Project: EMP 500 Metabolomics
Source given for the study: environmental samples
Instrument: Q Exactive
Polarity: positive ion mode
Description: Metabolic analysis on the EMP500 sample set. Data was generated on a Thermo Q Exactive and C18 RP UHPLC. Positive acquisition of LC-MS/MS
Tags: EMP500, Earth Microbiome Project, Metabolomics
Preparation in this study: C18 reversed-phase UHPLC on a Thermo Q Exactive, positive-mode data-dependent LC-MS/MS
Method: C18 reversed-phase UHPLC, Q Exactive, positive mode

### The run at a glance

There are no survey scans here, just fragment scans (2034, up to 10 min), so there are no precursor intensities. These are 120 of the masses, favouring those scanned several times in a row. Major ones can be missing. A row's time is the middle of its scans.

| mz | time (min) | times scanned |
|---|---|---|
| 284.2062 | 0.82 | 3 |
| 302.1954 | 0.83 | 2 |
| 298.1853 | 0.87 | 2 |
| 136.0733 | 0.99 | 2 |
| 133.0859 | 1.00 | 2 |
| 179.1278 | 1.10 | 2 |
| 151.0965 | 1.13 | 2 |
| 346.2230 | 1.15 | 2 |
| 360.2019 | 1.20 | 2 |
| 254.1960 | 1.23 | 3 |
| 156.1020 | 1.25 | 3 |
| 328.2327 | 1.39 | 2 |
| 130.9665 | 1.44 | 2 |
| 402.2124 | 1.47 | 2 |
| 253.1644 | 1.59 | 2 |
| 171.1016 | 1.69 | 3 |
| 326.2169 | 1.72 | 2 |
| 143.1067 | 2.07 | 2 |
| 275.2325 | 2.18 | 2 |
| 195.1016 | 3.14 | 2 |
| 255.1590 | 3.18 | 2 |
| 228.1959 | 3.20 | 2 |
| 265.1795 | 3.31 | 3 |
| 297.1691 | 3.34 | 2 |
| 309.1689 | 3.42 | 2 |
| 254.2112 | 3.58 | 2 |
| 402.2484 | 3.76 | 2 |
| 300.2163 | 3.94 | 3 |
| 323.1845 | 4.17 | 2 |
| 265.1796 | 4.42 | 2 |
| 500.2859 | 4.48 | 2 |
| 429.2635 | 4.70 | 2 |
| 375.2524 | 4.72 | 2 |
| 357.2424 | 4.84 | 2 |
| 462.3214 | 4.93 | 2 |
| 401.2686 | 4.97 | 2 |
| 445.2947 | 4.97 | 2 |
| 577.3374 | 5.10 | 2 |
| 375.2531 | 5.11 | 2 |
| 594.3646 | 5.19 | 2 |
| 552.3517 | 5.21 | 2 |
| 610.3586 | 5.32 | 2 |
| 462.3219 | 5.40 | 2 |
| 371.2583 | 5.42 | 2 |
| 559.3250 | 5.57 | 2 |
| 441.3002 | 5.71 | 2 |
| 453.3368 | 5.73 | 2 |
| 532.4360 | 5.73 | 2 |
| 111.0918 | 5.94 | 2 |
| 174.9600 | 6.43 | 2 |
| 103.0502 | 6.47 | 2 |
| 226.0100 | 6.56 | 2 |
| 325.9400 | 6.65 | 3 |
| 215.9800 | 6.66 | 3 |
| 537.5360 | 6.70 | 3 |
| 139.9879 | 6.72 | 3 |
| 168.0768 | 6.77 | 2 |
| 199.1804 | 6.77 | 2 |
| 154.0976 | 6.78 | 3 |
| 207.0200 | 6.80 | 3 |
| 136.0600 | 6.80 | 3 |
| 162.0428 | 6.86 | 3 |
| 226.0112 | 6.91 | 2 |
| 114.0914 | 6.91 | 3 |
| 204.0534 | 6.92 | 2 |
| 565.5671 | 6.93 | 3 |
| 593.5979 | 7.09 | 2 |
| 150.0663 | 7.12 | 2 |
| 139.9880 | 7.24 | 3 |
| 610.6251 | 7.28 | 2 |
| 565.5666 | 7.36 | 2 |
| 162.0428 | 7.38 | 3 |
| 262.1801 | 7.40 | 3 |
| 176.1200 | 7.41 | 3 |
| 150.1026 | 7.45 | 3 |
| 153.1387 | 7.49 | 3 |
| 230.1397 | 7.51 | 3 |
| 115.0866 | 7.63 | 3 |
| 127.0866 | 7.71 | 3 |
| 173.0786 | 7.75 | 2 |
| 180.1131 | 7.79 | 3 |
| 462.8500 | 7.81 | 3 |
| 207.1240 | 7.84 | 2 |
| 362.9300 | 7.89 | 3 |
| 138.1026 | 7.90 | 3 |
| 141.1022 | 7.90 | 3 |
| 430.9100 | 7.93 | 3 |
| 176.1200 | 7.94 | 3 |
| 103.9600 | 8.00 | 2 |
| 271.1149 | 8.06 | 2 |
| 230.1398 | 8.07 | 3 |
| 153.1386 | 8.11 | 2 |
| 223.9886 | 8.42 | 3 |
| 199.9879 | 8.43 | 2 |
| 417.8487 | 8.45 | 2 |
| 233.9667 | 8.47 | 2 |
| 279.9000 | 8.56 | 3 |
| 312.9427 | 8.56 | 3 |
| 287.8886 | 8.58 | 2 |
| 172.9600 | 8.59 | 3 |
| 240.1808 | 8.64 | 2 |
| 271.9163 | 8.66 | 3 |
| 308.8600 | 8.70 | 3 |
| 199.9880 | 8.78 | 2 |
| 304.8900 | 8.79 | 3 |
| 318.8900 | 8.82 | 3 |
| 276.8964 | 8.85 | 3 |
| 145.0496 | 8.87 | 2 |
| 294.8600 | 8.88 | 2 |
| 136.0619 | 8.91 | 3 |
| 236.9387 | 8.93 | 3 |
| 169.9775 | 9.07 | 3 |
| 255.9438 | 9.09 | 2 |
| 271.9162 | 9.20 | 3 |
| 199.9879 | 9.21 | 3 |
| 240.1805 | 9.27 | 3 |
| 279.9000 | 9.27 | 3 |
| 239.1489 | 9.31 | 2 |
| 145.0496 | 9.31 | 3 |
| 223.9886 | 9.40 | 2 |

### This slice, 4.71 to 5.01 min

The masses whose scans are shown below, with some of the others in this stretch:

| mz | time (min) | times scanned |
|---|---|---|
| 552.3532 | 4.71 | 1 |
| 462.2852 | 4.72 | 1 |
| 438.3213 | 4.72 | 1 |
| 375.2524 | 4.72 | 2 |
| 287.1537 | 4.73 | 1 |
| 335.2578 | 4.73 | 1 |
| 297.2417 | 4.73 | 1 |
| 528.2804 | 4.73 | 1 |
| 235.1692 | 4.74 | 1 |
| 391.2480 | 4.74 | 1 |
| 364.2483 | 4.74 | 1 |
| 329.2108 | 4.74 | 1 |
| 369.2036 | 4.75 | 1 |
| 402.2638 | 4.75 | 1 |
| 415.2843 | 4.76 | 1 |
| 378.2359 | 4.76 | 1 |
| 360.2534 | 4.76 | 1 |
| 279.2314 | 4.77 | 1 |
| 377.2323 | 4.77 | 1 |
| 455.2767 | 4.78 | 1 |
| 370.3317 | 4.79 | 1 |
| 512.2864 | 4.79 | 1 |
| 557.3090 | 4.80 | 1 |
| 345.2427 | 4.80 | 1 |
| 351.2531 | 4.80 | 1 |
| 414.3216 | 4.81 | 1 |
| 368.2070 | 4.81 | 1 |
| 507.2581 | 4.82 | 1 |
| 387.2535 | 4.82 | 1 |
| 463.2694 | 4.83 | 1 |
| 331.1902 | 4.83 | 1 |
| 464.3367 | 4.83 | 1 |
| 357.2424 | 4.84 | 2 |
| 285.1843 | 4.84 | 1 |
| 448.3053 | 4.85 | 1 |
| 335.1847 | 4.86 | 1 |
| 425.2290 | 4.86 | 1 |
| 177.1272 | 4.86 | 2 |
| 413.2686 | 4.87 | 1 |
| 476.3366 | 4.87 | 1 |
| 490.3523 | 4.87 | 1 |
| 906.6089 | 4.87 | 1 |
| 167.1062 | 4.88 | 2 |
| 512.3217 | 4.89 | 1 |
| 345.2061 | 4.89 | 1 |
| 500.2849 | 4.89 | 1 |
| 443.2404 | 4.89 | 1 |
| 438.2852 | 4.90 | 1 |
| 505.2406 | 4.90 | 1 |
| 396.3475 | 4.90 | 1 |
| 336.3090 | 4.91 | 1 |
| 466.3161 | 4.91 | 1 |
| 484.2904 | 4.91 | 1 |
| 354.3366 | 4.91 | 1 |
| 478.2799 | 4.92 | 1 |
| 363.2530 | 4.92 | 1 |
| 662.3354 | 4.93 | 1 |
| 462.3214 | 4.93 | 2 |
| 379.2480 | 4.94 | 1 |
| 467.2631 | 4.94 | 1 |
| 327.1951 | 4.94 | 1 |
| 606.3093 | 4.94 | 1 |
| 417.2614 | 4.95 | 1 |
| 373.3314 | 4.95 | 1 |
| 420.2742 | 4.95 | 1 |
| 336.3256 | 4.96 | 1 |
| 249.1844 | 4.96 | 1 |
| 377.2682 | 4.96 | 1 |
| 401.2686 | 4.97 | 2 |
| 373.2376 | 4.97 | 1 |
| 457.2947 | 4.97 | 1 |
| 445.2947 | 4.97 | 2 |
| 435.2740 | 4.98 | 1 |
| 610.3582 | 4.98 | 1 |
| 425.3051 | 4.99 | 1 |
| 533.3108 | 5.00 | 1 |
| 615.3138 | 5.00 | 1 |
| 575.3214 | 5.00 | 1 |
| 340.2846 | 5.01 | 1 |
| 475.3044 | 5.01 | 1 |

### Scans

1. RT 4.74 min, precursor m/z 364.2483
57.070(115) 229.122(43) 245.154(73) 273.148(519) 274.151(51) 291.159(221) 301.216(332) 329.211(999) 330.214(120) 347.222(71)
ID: C21H34NO4+; most likely C21H30O4 as [M+NH4]+. No structure assigned. Confidence 0.99.
Peak assignments:
- 347.222 = C21H31O4+ (NH3 lost)
- 329.211 = C21H29O3+ (H2O + NH3 lost)
- 301.216 = C20H29O2+ (CH5NO2 lost)
- 291.159 = C17H23O4+ (C4H11N lost)
- 245.154 = C16H21O2+ (C5H13NO2 lost)
- 57.070 = C4H9+

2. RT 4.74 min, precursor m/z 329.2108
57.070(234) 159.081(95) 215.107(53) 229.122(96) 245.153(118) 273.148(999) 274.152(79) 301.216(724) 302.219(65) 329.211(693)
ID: Elutes with scan 1, and together they fit one molecule, C21H30O4, as [M+NH4]+ there and [M+H-H2O]+ here. The ion is then C21H29O3+.
Peak assignments:
- 329.211 = C21H29O3+ (precursor)
- 301.216 = C20H29O2+ (CO lost)
- 273.148 = C17H21O3+ (C4H8 lost)
- 245.153 = C16H21O2+ (C5H8O lost)
- 229.122 = C15H17O2+ (C6H12O lost)
- 215.107 = C14H15O2+ (C7H14O lost)
- 159.081 = C11H11O+ (C10H18O2 lost)
- 57.070 = C4H9+

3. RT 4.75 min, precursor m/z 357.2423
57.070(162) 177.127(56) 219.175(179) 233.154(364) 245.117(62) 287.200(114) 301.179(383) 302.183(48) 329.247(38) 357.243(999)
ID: Ion formula C23H33O3+; adduct and structure open. Confidence 0.99.
Peak assignments:
- 357.243 = C23H33O3+ (precursor)
- 329.247 = C22H33O2+ (CO lost)
- 301.179 = C19H25O3+ (C4H8 lost)
- 287.200 = C19H27O2+ (C4H6O lost)
- 245.117 = C15H17O3+ (C8H16 lost)
- 233.154 = C15H21O2+ (C8H12O lost)
- 219.175 = C15H23O+ (C8H10O2 lost)
- 177.127 = C12H17O+ (C11H16O2 lost)
- 57.070 = C4H9+

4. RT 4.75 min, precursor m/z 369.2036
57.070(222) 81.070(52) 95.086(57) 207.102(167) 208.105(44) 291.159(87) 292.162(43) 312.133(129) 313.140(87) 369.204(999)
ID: Elutes with scan 1, and together they fit one molecule, C21H30O4, as [M+NH4]+ there and [M+Na]+ here. The ion is then C21H30NaO4+.
Peak assignments:
- 369.204 = C21H30NaO4+ (precursor)
- 313.140 = C17H22NaO4+ (C4H8 lost)
- 312.133 = C17H21NaO4+•
- 207.102 = C12H15O3+ (C9H15NaO lost)
- 95.086 = C7H11+
- 81.070 = C6H9+
- 57.070 = C4H9+

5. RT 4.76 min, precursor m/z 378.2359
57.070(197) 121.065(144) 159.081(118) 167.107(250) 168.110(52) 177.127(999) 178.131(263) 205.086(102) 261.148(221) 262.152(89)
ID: C22H33O5+; most likely C22H32O5 as [M+H]+. No structure assigned. The selected precursor is its M+1 isotope peak. Confidence 0.78.

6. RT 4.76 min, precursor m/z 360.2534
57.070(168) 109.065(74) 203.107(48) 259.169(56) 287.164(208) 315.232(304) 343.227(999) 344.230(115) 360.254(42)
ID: Ion formula C22H34NO3+; adduct and structure open. Confidence 1.00.
Peak assignments:
- 360.254 = C22H34NO3+ (precursor)
- 343.227 = C22H31O3+ (NH3 lost)
- 315.232 = C21H31O2+ (CH3NO lost)
- 287.164 = C18H23O3+ (C4H11N lost)
- 259.169 = C17H23O2+ (C5H11NO lost)
- 203.107 = C13H15O2+ (C9H19NO lost)
- 109.065 = C7H9O+
- 57.070 = C4H9+

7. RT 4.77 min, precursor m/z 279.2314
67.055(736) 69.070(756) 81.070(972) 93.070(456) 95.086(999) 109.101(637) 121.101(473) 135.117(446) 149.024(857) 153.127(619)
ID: Tentatively the lipid FA 18:2;O (C18H32O3, [M+H-H2O]+). Confidence 0.54.
Peak assignments:
- 153.127 = C10H17O+ (C8H14O lost)
- 135.117 = C10H15+ (C8H16O2 lost)
- 121.101 = C9H13+ (C9H18O2 lost)
- 109.101 = C8H13+ (C10H18O2 lost)
- 95.086 = C7H11+ (C11H20O2 lost)
- 93.070 = C7H9+ (C11H22O2 lost)
- 81.070 = C6H9+ (C12H22O2 lost)
- 69.070 = C5H9+
- 67.055 = C5H7+

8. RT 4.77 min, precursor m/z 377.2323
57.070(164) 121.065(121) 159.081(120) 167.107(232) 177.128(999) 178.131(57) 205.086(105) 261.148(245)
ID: C22H33O5+; most likely C22H32O5 as [M+H]+. No structure assigned. Confidence 0.86.
Peak assignments:
- 261.148 = C16H21O3+ (C6H12O2 lost)
- 205.086 = C12H13O3+ (C10H20O2 lost)
- 177.128 = C12H17O+
- 167.107 = C10H15O2+
- 159.081 = C11H11O+
- 121.065 = C8H9O+
- 57.070 = C4H9+

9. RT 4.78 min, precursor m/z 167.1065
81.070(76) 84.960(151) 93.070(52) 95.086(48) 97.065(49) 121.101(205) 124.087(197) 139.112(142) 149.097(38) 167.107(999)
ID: C10H15O2+; most likely C10H14O2 as [M+H]+. No structure assigned. Confidence 0.78.
Peak assignments:
- 167.107 = C10H15O2+ (precursor)
- 149.097 = C10H13O+ (H2O lost)
- 139.112 = C9H15O+ (CO lost)
- 121.101 = C9H13+ (CH2O2 lost)
- 97.065 = C6H9O+ (C4H6O lost)
- 95.086 = C7H11+ (C3H4O2 lost)
- 93.070 = C7H9+ (C3H6O2 lost)
- 81.070 = C6H9+ (C4H6O2 lost)

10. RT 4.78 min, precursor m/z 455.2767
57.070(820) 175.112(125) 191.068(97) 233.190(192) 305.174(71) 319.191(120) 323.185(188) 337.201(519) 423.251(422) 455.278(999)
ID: Ranked ion formulas (unconfirmed): C23H39N2O7+ 0.21; C26H40NaO5+ 0.20. Mass differences fit CH4O to 423.251. Small ions: 57.070 C4H9+.

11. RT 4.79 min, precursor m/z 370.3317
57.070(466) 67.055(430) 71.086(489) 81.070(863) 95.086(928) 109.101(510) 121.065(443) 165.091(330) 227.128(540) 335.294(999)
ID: Ion formula C22H44NO3+; adduct and structure open. Confidence 0.99.
Peak assignments:
- 335.294 = C22H39O2+ (H2O + NH3 lost)
- 165.091 = C10H13O2+
- 121.065 = C8H9O+
- 109.101 = C8H13+
- 95.086 = C7H11+
- 81.070 = C6H9+
- 71.086 = C5H11+
- 67.055 = C5H7+
- 57.070 = C4H9+

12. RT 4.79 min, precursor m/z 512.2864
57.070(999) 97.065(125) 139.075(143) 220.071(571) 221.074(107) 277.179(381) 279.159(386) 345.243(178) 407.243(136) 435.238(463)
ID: C26H42NO9+; most likely C26H38O9 as [M+NH4]+. No structure assigned. Confidence 0.83.
Peak assignments:
- 435.238 = C24H35O7+ (C2H7NO2 lost)
- 407.243 = C23H35O6+ (C3H7NO3 lost)
- 345.243 = C22H33O3+ (C4H9NO6 lost)
- 279.159 = C16H23O4+
- 277.179 = C17H25O3+
- 139.075 = C8H11O2+
- 97.065 = C6H9O+
- 57.070 = C4H9+

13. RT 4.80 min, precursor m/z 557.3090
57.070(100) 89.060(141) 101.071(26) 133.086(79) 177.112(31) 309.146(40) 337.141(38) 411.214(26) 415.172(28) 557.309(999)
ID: Tentative composition C30H46NaO8+. Confidence 0.57.
Peak assignments:
- 557.309 = C30H46NaO8+ (precursor)
- 415.172 = C21H28NaO7+ (C9H18O lost)
- 411.214 = C23H32NaO5+ (C7H14O3 lost)
- 337.141 = C19H22NaO4+
- 309.146 = C18H22NaO3+
- 57.070 = C4H9+

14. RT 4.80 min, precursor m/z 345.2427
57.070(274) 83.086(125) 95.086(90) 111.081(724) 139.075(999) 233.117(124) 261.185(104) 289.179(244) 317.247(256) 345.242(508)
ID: C22H33O3+; most likely C22H32O3 as [M+H]+. No structure assigned. Confidence 0.87.
Peak assignments:
- 345.242 = C22H33O3+ (precursor)
- 317.247 = C21H33O2+ (CO lost)
- 289.179 = C18H25O3+ (C4H8 lost)
- 261.185 = C17H25O2+ (C5H8O lost)
- 233.117 = C14H17O3+ (C8H16 lost)
- 139.075 = C8H11O2+
- 111.081 = C7H11O+
- 95.086 = C7H11+
- 83.086 = C6H11+
- 57.070 = C4H9+

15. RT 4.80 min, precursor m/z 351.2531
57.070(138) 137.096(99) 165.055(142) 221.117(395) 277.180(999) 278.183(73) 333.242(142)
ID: Ion formula C21H35O4+; adduct and structure open. Confidence 0.99.
Peak assignments:
- 333.242 = C21H33O3+ (H2O lost)
- 277.180 = C17H25O3+ (C4H10O lost)
- 221.117 = C13H17O3+ (C8H18O lost)
- 165.055 = C9H9O3+ (C12H26O lost)
- 137.096 = C9H13O+
- 57.070 = C4H9+

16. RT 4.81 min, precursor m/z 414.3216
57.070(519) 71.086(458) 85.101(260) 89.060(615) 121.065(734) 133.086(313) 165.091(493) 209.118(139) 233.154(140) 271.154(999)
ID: Tentatively nonoxynol 4, CCCCCCCCCc1ccc(OCCOCCOCCOCCO)cc1 or a related isomer (C23H40O5, [M+NH4]+). Confidence 0.51.
Peak assignments:
- 271.154 = C14H23O5+ (C9H21N lost)
- 209.118 = C12H17O3+
- 165.091 = C10H13O2+
- 121.065 = C8H9O+
- 85.101 = C6H13+
- 71.086 = C5H11+
- 57.070 = C4H9+

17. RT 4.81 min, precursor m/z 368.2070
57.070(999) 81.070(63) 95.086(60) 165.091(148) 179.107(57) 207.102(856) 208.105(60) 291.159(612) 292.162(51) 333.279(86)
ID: Ranked ion formulas (unconfirmed): C19H30NO6+ 0.88. If C19H30NO6+: peaks explained: 291.159 C17H23O4+, 207.102 C12H15O3+, 179.107 C11H15O2+, 165.091 C10H13O2+, 95.086 C7H11+, 81.070 C6H9+, 57.070 C4H9+.

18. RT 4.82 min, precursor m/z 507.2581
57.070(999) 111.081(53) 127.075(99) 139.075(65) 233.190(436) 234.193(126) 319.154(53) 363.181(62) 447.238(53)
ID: Tentative composition C27H39O9+. Confidence 0.59.
Peak assignments:
- 447.238 = C25H35O7+ (C2H4O2 lost)
- 363.181 = C20H27O6+ (C7H12O3 lost)
- 319.154 = C18H23O5+ (C9H16O4 lost)
- 233.190 = C16H25O+
- 139.075 = C8H11O2+
- 127.075 = C7H11O2+
- 111.081 = C7H11O+
- 57.070 = C4H9+

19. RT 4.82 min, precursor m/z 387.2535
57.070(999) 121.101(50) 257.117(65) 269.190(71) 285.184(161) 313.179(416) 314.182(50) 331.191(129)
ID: C24H35O4+; most likely C24H34O4 as [M+H]+. No structure assigned. Confidence 0.77.
Peak assignments:
- 331.191 = C20H27O4+ (C4H8 lost)
- 313.179 = C20H25O3+ (C4H10O lost)
- 285.184 = C19H25O2+ (C5H10O2 lost)
- 269.190 = C19H25O+ (C5H10O3 lost)
- 257.117 = C16H17O3+ (C8H18O lost)
- 121.101 = C9H13+
- 57.070 = C4H9+

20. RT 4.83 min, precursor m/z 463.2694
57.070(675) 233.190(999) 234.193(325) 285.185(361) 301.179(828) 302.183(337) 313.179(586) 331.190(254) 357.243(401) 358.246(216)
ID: Tentative composition C26H39O7+. Confidence 0.53.
Peak assignments:
- 357.243 = C23H33O3+ (C3H6O4 lost)
- 331.190 = C20H27O4+ (C6H12O3 lost)
- 313.179 = C20H25O3+ (C6H14O4 lost)
- 301.179 = C19H25O3+ (C7H14O4 lost)
- 285.185 = C19H25O2+ (C7H14O5 lost)
- 233.190 = C16H25O+
- 57.070 = C4H9+

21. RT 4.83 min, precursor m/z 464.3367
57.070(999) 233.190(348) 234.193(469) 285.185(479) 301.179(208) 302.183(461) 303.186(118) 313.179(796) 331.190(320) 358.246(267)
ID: C27H46NO5+; most likely C27H42O5 as [M+NH4]+. No structure assigned. Some main peaks are unassigned, so the spectrum may be mixed.

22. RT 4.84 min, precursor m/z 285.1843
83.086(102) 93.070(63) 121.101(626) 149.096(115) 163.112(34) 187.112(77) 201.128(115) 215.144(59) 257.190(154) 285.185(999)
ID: Ion formula C19H25O2+; adduct and structure open. Confidence 0.99.
Peak assignments:
- 285.185 = C19H25O2+ (precursor)
- 257.190 = C18H25O+ (CO lost)
- 215.144 = C15H19O+ (C4H6O lost)
- 201.128 = C14H17O+ (C5H8O lost)
- 187.112 = C13H15O+ (C6H10O lost)
- 163.112 = C11H15O+ (C8H10O lost)
- 149.096 = C10H13O+ (C9H12O lost)
- 121.101 = C9H13+ (C10H12O2 lost)
- 93.070 = C7H9+ (C12H16O2 lost)
- 83.086 = C6H11+

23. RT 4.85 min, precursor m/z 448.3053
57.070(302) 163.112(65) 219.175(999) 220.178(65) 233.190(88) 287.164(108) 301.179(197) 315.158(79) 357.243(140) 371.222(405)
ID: C26H42NO5+; most likely C26H38O5 as [M+NH4]+. No structure assigned. Confidence 0.71.
Peak assignments:
- 371.222 = C23H31O4+
- 357.243 = C23H33O3+ (C3H9NO2 lost)
- 301.179 = C19H25O3+ (C7H17NO2 lost)
- 287.164 = C18H23O3+ (C8H19NO2 lost)
- 233.190 = C16H25O+
- 219.175 = C15H23O+
- 163.112 = C11H15O+
- 57.070 = C4H9+

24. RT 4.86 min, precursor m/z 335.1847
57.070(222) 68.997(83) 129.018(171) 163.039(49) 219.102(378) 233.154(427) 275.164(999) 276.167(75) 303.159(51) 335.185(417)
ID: C19H27O5+; most likely C19H26O5 as [M+H]+. No structure assigned. Confidence 0.97.
Possible structures for C19H26O5 [M+H]+ (probability):
- COC(=O)C(=O)CC(=O)c1cc(C(C)(C)C)c(O)c(C(C)(C)C)c1 (in silico) (0.17)
- other (0.83)
Peak assignments:
- 335.185 = C19H27O5+ (precursor)
- 303.159 = C18H23O4+ (CH4O lost)
- 275.164 = C17H23O3+ (C2H4O2 lost)
- 233.154 = C15H21O2+ (C4H6O3 lost)
- 219.102 = C13H15O3+ (C6H12O2 lost)
- 163.039 = C9H7O3+ (C10H20O2 lost)
- 129.018 = C5H5O4+
- 68.997 = C3HO2+
- 57.070 = C4H9+

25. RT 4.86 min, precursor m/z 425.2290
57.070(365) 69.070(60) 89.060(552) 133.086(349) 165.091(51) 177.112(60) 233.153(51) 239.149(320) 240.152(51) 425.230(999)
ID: C24H34NaO5+; most likely C24H34O5 as [M+Na]+. No structure assigned. This scan alone may not settle the call. Confidence 0.71.
Peak assignments:
- 425.230 = C24H34NaO5+ (precursor)
- 233.153 = C15H21O2+ (C9H13NaO3 lost)
- 165.091 = C10H13O2+
- 69.070 = C5H9+
- 57.070 = C4H9+

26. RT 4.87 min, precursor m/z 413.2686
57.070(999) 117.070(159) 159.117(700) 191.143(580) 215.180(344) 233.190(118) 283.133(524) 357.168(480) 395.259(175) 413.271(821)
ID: Tentative composition C26H37O4+. Confidence 0.85.
Possible structures for C26H36O4 [M+H]+ (probability):
- CC(=O)C1C(OC(=O)C(C)(C)C)CC2C3CCC4=CC(=O)C=CC4(C)C3CCC21C (0.18)
- CCCCC(=O)OC1(C(C)=O)CCC2C3CCC4=CC(=O)C=CC4(C)C3CCC21C (0.06)
- CC(=O)C1CCC2C3CCC4=CC(=O)C=C(OC(=O)C(C)(C)C)C4(C)C3CCC12C (0.05)
- other (0.71)
Peak assignments:
- 413.271 = C26H37O4+ (precursor)
- 395.259 = C26H35O3+ (H2O lost)
- 283.133 = C18H19O3+ (C8H18O lost)
- 233.190 = C16H25O+ (C10H12O3 lost)
- 215.180 = C16H23+ (C10H14O4 lost)
- 191.143 = C13H19O+
- 159.117 = C12H15+
- 117.070 = C9H9+
- 57.070 = C4H9+

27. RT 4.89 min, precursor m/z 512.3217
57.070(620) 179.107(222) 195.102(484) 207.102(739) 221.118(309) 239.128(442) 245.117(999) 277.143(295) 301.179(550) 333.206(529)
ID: C27H46NO8+; most likely C27H42O8 as [M+NH4]+. No structure assigned. Confidence 0.97.
Peak assignments:
- 333.206 = C20H29O4+ (C7H17NO4 lost)
- 277.143 = C16H21O4+
- 245.117 = C15H17O3+
- 239.128 = C13H19O4+
- 221.118 = C13H17O3+
- 207.102 = C12H15O3+
- 195.102 = C11H15O3+
- 179.107 = C11H15O2+
- 57.070 = C4H9+

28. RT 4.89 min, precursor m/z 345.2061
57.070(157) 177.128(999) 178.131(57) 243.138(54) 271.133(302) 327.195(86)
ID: Ion formula C21H29O4+; adduct and structure open. Confidence 0.90.
Peak assignments:
- 327.195 = C21H27O3+ (H2O lost)
- 271.133 = C17H19O3+ (C4H10O lost)
- 243.138 = C16H19O2+ (C5H10O2 lost)
- 177.128 = C12H17O+ (C9H12O3 lost)
- 57.070 = C4H9+

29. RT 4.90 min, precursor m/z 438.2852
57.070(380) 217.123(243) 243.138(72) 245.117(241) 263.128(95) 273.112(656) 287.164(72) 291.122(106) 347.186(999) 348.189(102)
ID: C24H40NO6+; most likely C24H36O6 as [M+NH4]+. No structure assigned. Some main peaks are unassigned, so the spectrum may be mixed.

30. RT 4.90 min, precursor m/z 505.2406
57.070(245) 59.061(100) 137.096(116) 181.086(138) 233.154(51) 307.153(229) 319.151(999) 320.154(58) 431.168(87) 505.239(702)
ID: Ranked ion formulas (unconfirmed): C23H41N2O6S2+ 0.11; C22H37N2O11+ 0.10. Small ions: 59.061 C2H7N2+, 57.070 C4H9+.

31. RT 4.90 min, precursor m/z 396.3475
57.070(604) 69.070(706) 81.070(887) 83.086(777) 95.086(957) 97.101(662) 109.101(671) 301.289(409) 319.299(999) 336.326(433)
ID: Ion formula C24H46NO3+; adduct and structure open. Confidence 1.00.
Peak assignments:
- 336.326 = C22H42NO+ (C2H4O2 lost)
- 319.299 = C22H39O+ (C2H7NO2 lost)
- 301.289 = C22H37+
- 109.101 = C8H13+
- 97.101 = C7H13+
- 95.086 = C7H11+
- 83.086 = C6H11+
- 81.070 = C6H9+
- 69.070 = C5H9+
- 57.070 = C4H9+

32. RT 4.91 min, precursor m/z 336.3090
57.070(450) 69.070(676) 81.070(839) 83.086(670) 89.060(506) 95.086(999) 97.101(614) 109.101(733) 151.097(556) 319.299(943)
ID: C18H42NO4+; most likely C18H38O4 as [M+NH4]+. No structure assigned. Confidence 0.77.
Peak assignments:
- 151.097 = C6H15O4+ (C12H27N lost)
- 109.101 = C8H13+
- 97.101 = C7H13+
- 95.086 = C7H11+
- 83.086 = C6H11+
- 81.070 = C6H9+
- 69.070 = C5H9+
- 57.070 = C4H9+

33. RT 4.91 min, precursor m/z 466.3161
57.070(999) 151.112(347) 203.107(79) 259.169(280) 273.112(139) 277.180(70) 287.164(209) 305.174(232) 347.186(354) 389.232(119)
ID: C26H44NO6+; most likely C26H40O6 as [M+NH4]+. No structure assigned. Confidence 0.94.
Peak assignments:
- 389.232 = C23H33O5+
- 305.174 = C18H25O4+ (C8H19NO2 lost)
- 277.180 = C17H25O3+ (C9H19NO3 lost)
- 259.169 = C17H23O2+
- 203.107 = C13H15O2+
- 151.112 = C10H15O+
- 57.070 = C4H9+

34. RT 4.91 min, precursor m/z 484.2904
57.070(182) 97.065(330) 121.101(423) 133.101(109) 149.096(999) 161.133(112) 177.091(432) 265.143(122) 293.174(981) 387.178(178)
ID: C25H42NO8+; most likely C25H38O8 as [M+NH4]+. No structure assigned. Confidence 0.92.
Peak assignments:
- 293.174 = C17H25O4+ (C8H17NO4 lost)
- 265.143 = C15H21O4+
- 177.091 = C11H13O2+
- 161.133 = C12H17+
- 149.096 = C10H13O+
- 133.101 = C10H13+
- 121.101 = C9H13+
- 97.065 = C6H9O+
- 57.070 = C4H9+

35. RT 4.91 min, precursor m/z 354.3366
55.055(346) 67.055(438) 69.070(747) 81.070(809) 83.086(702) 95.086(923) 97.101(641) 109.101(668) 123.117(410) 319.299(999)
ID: Ion formula C22H44NO2+; adduct and structure open. Confidence 1.00.
Peak assignments:
- 319.299 = C22H39O+ (H2O + NH3 lost)
- 123.117 = C9H15+
- 109.101 = C8H13+
- 97.101 = C7H13+
- 95.086 = C7H11+
- 83.086 = C6H11+
- 81.070 = C6H9+
- 69.070 = C5H9+
- 67.055 = C5H7+
- 55.055 = C4H7+

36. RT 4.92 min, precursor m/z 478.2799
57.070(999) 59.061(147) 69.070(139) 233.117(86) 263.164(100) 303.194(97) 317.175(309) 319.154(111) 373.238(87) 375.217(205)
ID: C26H40NO7+; most likely C26H36O7 as [M+NH4]+. No structure assigned. Confidence 0.83.
Peak assignments:
- 375.217 = C22H31O5+ (C4H9NO2 lost)
- 373.238 = C23H33O4+ (C3H7NO3 lost)
- 319.154 = C18H23O5+ (C8H17NO2 lost)
- 317.175 = C19H25O4+ (C7H15NO3 lost)
- 303.194 = C19H27O3+ (C7H13NO4 lost)
- 263.164 = C16H23O3+
- 233.117 = C14H17O3+
- 69.070 = C5H9+
- 57.070 = C4H9+

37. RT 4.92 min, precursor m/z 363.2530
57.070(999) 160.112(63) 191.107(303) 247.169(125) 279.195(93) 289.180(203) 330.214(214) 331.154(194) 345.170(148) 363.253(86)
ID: Ion formula C22H35O4+; adduct and structure open. Confidence 0.98.
Peak assignments:
- 363.253 = C22H35O4+ (precursor)
- 289.180 = C18H25O3+ (C4H10O lost)
- 279.195 = C17H27O3+ (C5H8O lost)
- 247.169 = C16H23O2+ (C6H12O2 lost)
- 191.107 = C12H15O2+ (C10H20O2 lost)
- 57.070 = C4H9+

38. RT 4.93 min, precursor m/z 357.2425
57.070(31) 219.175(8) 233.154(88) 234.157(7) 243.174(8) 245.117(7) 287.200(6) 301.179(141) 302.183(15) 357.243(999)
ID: C23H33O3+; most likely C23H32O3 as [M+H]+. No structure assigned. Confidence 0.87.
Peak assignments:
- 357.243 = C23H33O3+ (precursor)
- 301.179 = C19H25O3+ (C4H8 lost)
- 287.200 = C19H27O2+ (C4H6O lost)
- 245.117 = C15H17O3+ (C8H16 lost)
- 243.174 = C17H23O+ (C6H10O2 lost)
- 233.154 = C15H21O2+ (C8H12O lost)
- 219.175 = C15H23O+ (C8H10O2 lost)
- 57.070 = C4H9+

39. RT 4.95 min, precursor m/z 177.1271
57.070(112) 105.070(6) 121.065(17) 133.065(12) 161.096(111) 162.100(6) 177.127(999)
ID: C12H17O+; most likely C12H16O as [M+H]+. No structure assigned. Confidence 0.98.
Possible structures for C12H16O [M+H]+ (probability):
- 1-(4-tert-butylphenyl)ethanone, CC(=O)c1ccc(C(C)(C)C)cc1 (0.46)
- 1-(4-butylphenyl)ethanone, CCCCc1ccc(C(C)=O)cc1 (0.04)
- other (0.50)
Peak assignments:
- 177.127 = C12H17O+ (precursor)
- 161.096 = C11H13O+ (CH4 lost)
- 133.065 = C9H9O+ (C3H8 lost)
- 121.065 = C8H9O+ (C4H8 lost)
- 105.070 = C8H9+ (C4H8O lost)
- 57.070 = C4H9+ (C8H8O lost)

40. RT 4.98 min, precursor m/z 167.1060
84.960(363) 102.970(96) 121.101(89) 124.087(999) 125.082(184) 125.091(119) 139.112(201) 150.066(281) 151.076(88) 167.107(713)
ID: C10H15O2+; most likely C10H14O2 as [M+H]+. No structure assigned.

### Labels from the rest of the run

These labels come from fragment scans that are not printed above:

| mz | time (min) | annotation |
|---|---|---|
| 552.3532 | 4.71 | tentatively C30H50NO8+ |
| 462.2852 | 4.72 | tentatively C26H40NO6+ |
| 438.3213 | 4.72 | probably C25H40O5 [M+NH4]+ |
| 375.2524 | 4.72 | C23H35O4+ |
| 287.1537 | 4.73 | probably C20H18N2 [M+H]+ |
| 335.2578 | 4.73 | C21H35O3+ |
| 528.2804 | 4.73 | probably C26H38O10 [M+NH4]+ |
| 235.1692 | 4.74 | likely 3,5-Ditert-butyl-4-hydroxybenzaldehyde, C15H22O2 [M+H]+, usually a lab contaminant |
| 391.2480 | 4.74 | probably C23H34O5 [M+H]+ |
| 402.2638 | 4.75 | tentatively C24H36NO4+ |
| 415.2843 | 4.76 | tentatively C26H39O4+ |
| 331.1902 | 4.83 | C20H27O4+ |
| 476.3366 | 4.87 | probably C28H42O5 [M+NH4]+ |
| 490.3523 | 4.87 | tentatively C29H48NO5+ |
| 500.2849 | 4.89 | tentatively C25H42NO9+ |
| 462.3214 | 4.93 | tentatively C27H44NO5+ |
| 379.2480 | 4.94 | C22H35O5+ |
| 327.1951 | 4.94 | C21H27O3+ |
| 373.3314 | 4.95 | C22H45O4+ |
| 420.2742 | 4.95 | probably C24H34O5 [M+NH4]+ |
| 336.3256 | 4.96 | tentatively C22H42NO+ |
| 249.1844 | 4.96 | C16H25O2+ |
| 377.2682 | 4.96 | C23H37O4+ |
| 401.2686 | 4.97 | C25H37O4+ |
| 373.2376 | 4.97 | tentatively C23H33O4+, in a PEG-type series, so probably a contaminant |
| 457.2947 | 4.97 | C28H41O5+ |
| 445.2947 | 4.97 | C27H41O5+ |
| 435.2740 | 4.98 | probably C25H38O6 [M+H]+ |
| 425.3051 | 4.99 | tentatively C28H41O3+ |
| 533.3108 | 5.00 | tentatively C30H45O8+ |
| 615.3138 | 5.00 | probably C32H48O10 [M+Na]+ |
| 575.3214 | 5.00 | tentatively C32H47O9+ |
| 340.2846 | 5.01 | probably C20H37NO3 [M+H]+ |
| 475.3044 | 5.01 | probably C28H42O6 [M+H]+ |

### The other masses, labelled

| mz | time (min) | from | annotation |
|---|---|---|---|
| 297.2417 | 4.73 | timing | probably [M+H]+ of the molecule that gives 279.2314 (tentatively FA 18:2;O) |
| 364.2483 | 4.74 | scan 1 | probably C21H30O4 [M+NH4]+ |
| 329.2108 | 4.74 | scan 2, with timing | probably [M+H-H2O]+ of the molecule that gives 364.2483 (C21H30O4) |
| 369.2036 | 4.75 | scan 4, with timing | probably [M+Na]+ of the molecule that gives 364.2483 (C21H30O4) |
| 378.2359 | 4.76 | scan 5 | perhaps an isotope peak of C22H33O5+ |
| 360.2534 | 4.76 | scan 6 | C22H34NO3+ |
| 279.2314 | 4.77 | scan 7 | tentatively FA 18:2;O, C18H32O3 [M+H-H2O]+ |
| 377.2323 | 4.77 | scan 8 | probably C22H32O5 [M+H]+ |
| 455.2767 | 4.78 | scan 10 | unassigned |
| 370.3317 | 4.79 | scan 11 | C22H44NO3+ |
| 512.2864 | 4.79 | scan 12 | probably C26H38O9 [M+NH4]+ |
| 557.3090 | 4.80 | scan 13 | tentatively C30H46NaO8+ |
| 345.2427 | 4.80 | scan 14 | probably C22H32O3 [M+H]+ |
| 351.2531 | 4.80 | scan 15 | C21H35O4+ |
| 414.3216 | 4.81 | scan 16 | tentatively nonoxynol 4 or an isomer, C23H40O5 [M+NH4]+, usually a lab contaminant |
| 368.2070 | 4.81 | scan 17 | unassigned |
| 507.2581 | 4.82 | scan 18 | tentatively C27H39O9+ |
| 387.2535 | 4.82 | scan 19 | probably C24H34O4 [M+H]+ |
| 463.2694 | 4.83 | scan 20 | tentatively C26H39O7+ |
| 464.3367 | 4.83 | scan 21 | probably C27H42O5 [M+NH4]+ (the spectrum may be mixed) |
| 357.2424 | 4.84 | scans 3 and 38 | probably C23H32O3 [M+H]+ |
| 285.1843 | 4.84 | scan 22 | C19H25O2+, in a PEG-type series, so probably a contaminant |
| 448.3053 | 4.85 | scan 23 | probably C26H38O5 [M+NH4]+ |
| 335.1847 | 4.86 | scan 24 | probably C19H26O5 [M+H]+ |
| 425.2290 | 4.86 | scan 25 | probably C24H34O5 [M+Na]+ |
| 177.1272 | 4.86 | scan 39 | probably C12H16O [M+H]+ |
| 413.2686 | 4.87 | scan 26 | tentatively C26H37O4+ |
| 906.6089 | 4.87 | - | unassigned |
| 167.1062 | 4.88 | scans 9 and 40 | probably C10H14O2 [M+H]+ |
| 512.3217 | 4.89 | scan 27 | probably C27H42O8 [M+NH4]+ |
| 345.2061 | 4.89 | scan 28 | C21H29O4+ |
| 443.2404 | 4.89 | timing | probably [M+Na]+ of the molecule that gives 438.2852 (C24H36O6) |
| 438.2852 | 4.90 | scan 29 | probably C24H36O6 [M+NH4]+ (the spectrum may be mixed) |
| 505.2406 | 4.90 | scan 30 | unassigned |
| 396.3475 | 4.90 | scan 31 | C24H46NO3+ |
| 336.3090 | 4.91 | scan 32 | probably C18H38O4 [M+NH4]+ |
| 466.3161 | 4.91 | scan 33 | probably C26H40O6 [M+NH4]+ |
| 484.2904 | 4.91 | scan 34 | probably C25H38O8 [M+NH4]+ |
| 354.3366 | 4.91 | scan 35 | C22H44NO2+ |
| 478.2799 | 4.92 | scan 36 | probably C26H36O7 [M+NH4]+ |
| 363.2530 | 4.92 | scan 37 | C22H35O4+ |
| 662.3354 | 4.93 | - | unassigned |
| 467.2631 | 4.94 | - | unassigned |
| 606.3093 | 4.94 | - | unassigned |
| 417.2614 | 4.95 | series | likely an ethoxylated polymer, in a series 44.026 Da apart in neutral mass |
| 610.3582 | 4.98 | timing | probably [M+NH4]+ of the molecule that gives 615.3138 (C32H48O10) |

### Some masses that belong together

- At 4.74 min, 3 masses probably come from one molecule, C21H30O4: 364.2483 [M+NH4]+, 369.2036 [M+Na]+ and 329.2108 [M+H-H2O]+.
- At 4.77 min, 2 masses probably come from one molecule, tentatively FA 18:2;O (C18H32O3): 279.2314 [M+H-H2O]+ and 297.2417 [M+H]+.
- At 4.90 min, 2 masses probably come from one molecule, C24H36O6: 438.2852 [M+NH4]+ and 443.2404 [M+Na]+.
- At 5.00 min, 2 masses probably come from one molecule, C32H48O10: 615.3138 [M+Na]+ and 610.3582 [M+NH4]+.